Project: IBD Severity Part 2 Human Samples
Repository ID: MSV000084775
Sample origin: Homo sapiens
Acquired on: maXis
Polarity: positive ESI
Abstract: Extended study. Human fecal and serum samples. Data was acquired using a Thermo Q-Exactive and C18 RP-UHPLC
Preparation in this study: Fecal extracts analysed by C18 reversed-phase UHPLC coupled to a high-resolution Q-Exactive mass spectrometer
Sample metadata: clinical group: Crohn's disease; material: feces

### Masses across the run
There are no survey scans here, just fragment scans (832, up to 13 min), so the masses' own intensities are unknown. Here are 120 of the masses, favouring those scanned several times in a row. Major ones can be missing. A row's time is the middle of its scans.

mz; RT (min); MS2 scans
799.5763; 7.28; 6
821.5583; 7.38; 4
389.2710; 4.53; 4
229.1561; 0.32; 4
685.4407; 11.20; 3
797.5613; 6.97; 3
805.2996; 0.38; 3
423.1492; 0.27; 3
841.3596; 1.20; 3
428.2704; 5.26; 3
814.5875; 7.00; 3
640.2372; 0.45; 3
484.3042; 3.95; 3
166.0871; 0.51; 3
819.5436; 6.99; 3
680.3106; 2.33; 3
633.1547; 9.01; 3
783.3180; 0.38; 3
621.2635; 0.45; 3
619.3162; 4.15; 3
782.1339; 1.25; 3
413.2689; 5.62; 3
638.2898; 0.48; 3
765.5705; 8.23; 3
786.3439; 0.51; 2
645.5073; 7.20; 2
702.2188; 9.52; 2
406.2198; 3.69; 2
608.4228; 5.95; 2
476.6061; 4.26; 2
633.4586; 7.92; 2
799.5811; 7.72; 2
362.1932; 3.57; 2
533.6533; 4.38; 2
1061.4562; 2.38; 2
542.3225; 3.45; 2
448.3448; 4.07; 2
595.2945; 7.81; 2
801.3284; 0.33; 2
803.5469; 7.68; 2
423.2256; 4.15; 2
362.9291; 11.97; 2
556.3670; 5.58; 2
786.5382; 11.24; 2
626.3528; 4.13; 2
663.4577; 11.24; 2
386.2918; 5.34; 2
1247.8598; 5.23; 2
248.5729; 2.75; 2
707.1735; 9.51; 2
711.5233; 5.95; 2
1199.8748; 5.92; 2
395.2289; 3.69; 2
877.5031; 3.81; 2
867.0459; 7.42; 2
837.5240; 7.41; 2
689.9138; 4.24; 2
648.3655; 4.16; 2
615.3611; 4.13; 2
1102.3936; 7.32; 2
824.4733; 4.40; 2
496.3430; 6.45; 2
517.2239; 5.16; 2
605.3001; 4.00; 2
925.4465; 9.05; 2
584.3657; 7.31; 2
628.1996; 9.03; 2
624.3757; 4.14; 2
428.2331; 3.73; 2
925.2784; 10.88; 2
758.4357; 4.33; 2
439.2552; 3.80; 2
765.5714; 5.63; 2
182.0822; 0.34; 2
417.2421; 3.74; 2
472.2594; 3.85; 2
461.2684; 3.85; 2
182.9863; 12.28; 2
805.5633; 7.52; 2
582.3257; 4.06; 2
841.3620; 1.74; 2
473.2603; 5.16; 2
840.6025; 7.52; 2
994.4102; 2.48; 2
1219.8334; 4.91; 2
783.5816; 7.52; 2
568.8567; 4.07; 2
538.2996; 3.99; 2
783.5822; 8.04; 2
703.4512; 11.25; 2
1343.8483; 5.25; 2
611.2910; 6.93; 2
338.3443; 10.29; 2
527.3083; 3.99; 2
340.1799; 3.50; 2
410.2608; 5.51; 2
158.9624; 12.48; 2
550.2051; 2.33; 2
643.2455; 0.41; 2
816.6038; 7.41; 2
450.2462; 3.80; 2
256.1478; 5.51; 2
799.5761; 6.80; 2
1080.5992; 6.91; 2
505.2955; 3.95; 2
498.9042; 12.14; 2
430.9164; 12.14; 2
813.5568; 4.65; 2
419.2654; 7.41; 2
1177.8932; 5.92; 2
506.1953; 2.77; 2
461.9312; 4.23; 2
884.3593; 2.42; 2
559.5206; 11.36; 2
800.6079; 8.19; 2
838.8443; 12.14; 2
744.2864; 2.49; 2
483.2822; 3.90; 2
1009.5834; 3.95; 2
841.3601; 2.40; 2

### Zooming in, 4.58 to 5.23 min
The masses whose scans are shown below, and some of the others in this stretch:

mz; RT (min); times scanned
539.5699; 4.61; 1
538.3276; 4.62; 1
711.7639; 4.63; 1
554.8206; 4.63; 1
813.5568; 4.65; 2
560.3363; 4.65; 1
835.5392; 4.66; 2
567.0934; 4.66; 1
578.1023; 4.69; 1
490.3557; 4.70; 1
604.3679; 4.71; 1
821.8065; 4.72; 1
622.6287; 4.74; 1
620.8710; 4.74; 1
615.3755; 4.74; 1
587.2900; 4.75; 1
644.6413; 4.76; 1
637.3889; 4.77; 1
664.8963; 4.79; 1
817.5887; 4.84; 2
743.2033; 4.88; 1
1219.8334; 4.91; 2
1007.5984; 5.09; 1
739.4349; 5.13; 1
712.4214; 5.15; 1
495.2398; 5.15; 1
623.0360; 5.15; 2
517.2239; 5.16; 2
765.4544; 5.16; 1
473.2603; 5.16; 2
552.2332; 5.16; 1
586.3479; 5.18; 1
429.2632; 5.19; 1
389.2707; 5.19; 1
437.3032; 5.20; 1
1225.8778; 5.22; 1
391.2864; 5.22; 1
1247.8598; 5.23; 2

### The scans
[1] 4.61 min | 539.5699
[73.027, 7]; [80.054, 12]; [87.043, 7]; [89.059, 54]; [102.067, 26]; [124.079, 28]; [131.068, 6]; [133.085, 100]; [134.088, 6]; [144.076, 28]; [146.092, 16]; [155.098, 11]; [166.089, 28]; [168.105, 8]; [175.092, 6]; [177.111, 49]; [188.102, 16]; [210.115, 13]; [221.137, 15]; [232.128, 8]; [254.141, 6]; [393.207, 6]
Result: Fragments with one fitting formula: 146.092 C5H12N3O2+, 144.076 C5H10N3O2+, 87.043 C4H7O2+.

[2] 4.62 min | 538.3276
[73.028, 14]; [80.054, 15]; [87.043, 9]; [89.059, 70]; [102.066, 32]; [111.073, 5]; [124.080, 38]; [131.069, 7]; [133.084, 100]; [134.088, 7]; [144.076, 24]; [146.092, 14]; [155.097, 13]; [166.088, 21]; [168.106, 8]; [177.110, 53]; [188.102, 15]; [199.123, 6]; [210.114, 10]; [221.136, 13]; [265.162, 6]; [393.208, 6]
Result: Fragments with one fitting formula: 146.092 C5H12N3O2+, 73.028 C3H5O2+.

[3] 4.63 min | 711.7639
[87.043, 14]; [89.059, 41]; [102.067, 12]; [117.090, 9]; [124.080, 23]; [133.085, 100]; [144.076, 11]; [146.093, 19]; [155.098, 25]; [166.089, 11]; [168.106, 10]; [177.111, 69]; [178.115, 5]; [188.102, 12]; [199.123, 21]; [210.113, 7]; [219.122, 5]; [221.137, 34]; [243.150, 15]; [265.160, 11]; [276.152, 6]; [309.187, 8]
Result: Fragments with one fitting formula: 144.076 C5H10N3O2+, 89.059 C4H9O2+, 87.043 C4H7O2+. Often a marker: 89.059 (polyethylene glycol unit); isomers are possible.

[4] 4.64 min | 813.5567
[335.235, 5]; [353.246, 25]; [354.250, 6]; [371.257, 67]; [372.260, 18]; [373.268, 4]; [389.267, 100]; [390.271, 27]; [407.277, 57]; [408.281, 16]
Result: The ion is C48H77O10+. (p = 1.00). Class: Steroids and steroid derivatives.
Assigned peaks:
  407.277 C24H39O5+
  389.267 C24H37O4+
  371.257 C24H35O3+
  353.246 C24H33O2+
  335.235 C24H31O+

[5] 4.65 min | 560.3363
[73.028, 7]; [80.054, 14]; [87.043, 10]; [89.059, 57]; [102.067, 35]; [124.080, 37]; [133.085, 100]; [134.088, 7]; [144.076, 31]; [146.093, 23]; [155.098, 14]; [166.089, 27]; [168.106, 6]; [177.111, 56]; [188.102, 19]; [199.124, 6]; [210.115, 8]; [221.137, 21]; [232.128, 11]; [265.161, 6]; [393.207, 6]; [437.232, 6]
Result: Fragments with one fitting formula: 89.059 C4H9O2+, 73.028 C3H5O2+. Often a marker: 89.059 (polyethylene glycol unit); isomers are possible.

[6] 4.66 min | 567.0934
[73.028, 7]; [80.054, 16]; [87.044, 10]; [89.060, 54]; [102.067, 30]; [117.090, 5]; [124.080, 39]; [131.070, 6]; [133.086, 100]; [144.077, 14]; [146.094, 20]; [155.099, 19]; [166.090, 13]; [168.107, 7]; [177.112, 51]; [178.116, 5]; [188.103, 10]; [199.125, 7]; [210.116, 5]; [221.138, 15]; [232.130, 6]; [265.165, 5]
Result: Fragments with one fitting formula: 133.086 C6H13O3+, 131.070 C6H11O3+, 89.060 C4H9O2+, 87.044 C4H7O2+, 73.028 C3H5O2+. Often a marker: 133.086 (polyethylene glycol unit), 89.060 (polyethylene glycol unit); isomers are possible.

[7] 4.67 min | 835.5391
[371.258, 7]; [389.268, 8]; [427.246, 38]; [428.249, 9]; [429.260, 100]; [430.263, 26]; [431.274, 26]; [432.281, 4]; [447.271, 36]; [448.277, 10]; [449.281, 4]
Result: The ion is C48H76NaO10+. (p = 0.97). Class: Steroids and steroid derivatives.
Assigned peaks:
  447.271 C24H40NaO6+
  431.274 C33H35+
  429.260 C24H38NaO5+
  389.268 C24H37O4+
  371.258 C24H35O3+

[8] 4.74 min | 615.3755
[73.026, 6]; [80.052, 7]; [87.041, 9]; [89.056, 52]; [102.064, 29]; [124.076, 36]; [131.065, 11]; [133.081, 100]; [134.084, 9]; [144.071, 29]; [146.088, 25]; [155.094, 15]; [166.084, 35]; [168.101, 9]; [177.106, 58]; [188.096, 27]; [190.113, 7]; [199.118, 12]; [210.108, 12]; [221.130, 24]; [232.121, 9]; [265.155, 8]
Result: Ion formula probably C32H55O11+. A better scan would help confirm this. Much of the strong signal is not assigned to this ion.

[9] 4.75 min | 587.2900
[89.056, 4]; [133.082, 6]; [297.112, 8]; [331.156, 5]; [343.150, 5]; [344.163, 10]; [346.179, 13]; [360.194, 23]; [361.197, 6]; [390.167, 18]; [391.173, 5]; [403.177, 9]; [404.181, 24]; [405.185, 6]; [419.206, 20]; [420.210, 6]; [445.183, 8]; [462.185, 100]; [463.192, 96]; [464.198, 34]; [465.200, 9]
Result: Ion C33H39N4O6+, likely [M+H]+ of C33H38N4O6; structure open. (p = 0.83). Class: Tetrapyrroles and derivatives. A better scan would help confirm this.
Chance of each structure for C33H38N4O6 [M+H]+:
  C=CC1=C(C)C(=O)NC1=CC1=NC(=Cc2[nH]c(CC3NC(=O)C(CC)=C3C)c(C)c2CCC(=O)O)C(CCC(=O)O)=C1C (in silico) (10%)
  not listed (90%)
Assigned peaks:
  464.198 C31H28O4+•
  463.192 C31H27O4+
  419.206 C24H27N4O3+
  404.181 C20H26N3O6+
  403.177 C23H23N4O3+
  390.167 C19H24N3O6+
  346.179 C23H24NO2+
  344.163 C23H22NO2+
  331.156 C20H19N4O+
  297.112 C18H17O4+

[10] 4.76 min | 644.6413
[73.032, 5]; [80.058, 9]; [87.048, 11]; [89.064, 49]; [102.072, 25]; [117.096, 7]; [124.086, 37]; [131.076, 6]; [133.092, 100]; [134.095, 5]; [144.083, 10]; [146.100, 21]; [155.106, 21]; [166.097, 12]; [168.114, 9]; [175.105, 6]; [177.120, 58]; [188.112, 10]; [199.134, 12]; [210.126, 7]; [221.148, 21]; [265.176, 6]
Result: Fragments with one fitting formula: 166.097 C8H12N3O+, 124.086 C6H10N3+.

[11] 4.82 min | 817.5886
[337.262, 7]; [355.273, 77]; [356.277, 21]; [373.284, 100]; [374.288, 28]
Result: The ion is C48H81O10+. A better scan would help confirm this. Much of the strong signal is not assigned to this ion.

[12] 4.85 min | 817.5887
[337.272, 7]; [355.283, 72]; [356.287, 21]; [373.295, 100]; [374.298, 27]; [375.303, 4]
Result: The ion is C48H81O10+. A better scan would help confirm this. (p = 0.91).
Assigned peaks:
  373.295 C21H41O5+
  355.283 C21H39O4+

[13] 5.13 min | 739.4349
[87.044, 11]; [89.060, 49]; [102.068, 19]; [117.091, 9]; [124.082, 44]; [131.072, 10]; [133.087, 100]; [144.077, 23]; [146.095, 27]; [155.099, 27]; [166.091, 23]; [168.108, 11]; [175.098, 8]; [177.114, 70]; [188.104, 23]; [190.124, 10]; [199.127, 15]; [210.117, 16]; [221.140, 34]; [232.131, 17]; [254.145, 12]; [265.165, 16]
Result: Fragments with one fitting formula: 117.091 C6H13O2+, 89.060 C4H9O2+, 87.044 C4H7O2+. Often a marker: 89.060 (polyethylene glycol unit); isomers are possible.

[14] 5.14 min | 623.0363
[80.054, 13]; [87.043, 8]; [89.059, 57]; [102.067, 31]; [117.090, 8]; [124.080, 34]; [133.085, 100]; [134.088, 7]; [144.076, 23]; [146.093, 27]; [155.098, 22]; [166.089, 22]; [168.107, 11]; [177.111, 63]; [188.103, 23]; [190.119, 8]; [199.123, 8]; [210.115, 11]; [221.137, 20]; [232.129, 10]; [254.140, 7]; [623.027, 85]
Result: Fragments with one fitting formula: 144.076 C5H10N3O2+.

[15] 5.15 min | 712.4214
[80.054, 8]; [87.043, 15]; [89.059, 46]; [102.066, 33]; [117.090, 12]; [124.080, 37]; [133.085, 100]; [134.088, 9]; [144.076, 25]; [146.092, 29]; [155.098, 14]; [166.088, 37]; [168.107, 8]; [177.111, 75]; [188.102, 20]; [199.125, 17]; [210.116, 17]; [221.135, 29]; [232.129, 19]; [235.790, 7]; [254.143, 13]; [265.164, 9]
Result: Fragments with one fitting formula: 146.092 C5H12N3O2+, 102.066 C3H8N3O+, 89.059 C4H9O2+, 87.043 C4H7O2+. Often a marker: 89.059 (polyethylene glycol unit); isomers are possible.

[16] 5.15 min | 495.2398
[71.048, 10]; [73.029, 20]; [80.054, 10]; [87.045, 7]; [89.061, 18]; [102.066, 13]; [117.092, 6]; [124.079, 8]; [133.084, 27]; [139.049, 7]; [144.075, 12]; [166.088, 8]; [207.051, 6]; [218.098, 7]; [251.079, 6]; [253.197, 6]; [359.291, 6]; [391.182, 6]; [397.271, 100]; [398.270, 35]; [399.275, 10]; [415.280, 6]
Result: Ion formula probably C24H40NaO7S+. A better scan would help confirm this. (p = 0.77).
Assigned peaks:
  415.280 C24H40NaO4+ (loss of SO3)
  397.271 C24H38NaO3+ (loss of H2O4S)
  359.291 C22H40NaO2+
  253.197 C16H29S+
  117.092 C6H13O2+
  73.029 C3H5O2+
  71.048 C4H7O+

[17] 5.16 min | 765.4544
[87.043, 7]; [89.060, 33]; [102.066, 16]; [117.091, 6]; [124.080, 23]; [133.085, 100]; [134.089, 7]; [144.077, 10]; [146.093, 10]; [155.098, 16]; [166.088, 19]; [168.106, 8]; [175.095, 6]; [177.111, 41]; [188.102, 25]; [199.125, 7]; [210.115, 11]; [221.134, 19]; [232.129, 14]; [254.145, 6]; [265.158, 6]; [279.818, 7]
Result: Fragments with one fitting formula: 144.077 C5H10N3O2+, 117.091 C6H13O2+, 102.066 C3H8N3O+, 89.060 C4H9O2+. Often a marker: 89.060 (polyethylene glycol unit); isomers are possible.

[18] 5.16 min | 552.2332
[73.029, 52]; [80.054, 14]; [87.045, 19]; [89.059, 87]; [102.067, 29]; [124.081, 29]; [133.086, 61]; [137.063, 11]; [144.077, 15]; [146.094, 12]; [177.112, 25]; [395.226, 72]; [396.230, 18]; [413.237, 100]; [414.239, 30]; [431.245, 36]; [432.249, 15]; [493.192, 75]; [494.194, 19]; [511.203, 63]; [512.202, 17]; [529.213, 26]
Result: Fragments with one fitting formula: 133.086 C6H13O3+, 89.059 C4H9O2+, 87.045 C4H7O2+, 73.029 C3H5O2+. Often a marker: 133.086 (polyethylene glycol unit), 89.059 (polyethylene glycol unit); isomers are possible.

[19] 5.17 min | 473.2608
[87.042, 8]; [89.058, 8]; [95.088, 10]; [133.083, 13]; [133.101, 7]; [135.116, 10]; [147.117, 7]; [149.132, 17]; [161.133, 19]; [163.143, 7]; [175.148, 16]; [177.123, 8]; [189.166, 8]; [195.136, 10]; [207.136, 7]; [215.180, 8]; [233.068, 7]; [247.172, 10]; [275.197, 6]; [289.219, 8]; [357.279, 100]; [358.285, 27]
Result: Ion formula probably C24H41O7S+. A better scan would help confirm this.

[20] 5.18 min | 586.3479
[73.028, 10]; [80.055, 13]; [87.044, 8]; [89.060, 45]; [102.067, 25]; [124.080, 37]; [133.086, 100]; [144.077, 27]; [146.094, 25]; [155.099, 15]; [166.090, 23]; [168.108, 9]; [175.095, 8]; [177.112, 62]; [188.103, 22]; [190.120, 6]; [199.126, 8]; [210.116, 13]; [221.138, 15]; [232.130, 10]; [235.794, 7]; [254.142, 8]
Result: Fragments with one fitting formula: 89.060 C4H9O2+, 87.044 C4H7O2+, 73.028 C3H5O2+. Often a marker: 89.060 (polyethylene glycol unit); isomers are possible.

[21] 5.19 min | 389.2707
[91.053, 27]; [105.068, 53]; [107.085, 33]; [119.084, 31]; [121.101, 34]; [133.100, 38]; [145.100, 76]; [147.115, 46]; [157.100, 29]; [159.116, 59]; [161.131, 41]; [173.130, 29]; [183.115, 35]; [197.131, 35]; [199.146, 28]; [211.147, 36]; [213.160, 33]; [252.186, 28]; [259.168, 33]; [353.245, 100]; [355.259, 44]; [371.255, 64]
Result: The ion is C24H37O4+. A better scan would help confirm this.

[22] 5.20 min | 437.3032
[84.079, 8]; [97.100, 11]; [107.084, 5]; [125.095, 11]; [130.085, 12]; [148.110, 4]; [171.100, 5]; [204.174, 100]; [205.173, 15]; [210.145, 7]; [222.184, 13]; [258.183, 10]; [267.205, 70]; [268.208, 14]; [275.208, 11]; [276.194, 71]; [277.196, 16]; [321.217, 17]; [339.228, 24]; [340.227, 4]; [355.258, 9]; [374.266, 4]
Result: Ion formula probably C24H41N2O5+. (p = 0.64).
Assigned peaks:
  355.258 C19H35N2O4+ (loss of C5H6O)
  340.227 C22H30NO2+
  339.228 C18H31N2O4+ (loss of C6H10O)
  321.217 C18H29N2O3+
  204.174 C14H22N+
  125.095 C8H13O+
  97.100 C7H13+

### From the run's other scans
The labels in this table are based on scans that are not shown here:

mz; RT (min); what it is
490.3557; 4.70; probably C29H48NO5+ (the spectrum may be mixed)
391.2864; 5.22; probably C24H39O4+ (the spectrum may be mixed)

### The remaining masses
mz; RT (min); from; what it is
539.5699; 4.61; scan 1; no label
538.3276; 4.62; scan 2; no label
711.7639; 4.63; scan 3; no label
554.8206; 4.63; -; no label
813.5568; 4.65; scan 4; C48H77O10+
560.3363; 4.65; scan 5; no label
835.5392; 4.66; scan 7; C48H76NaO10+
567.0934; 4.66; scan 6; no label
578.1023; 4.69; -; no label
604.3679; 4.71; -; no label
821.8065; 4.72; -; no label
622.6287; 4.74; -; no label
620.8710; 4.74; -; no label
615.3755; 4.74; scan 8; tentatively C32H55O11+ (the spectrum may be mixed)
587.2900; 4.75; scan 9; probably C33H38N4O6 [M+H]+
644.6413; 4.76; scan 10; no label
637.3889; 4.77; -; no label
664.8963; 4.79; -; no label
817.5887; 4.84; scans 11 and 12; probably C48H81O10+ (the spectrum may be mixed)
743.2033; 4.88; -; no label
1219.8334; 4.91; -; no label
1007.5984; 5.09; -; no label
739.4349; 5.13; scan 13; no label
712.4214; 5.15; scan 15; no label
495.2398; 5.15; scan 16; tentatively C24H40NaO7S+
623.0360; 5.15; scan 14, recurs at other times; no label (perhaps background, or a peak's tail)
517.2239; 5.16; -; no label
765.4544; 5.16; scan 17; no label
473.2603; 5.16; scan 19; tentatively C24H41O7S+
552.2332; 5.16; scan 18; no label
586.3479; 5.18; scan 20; no label
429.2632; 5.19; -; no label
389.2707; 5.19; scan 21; probably C24H37O4+
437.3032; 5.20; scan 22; tentatively C24H41N2O5+
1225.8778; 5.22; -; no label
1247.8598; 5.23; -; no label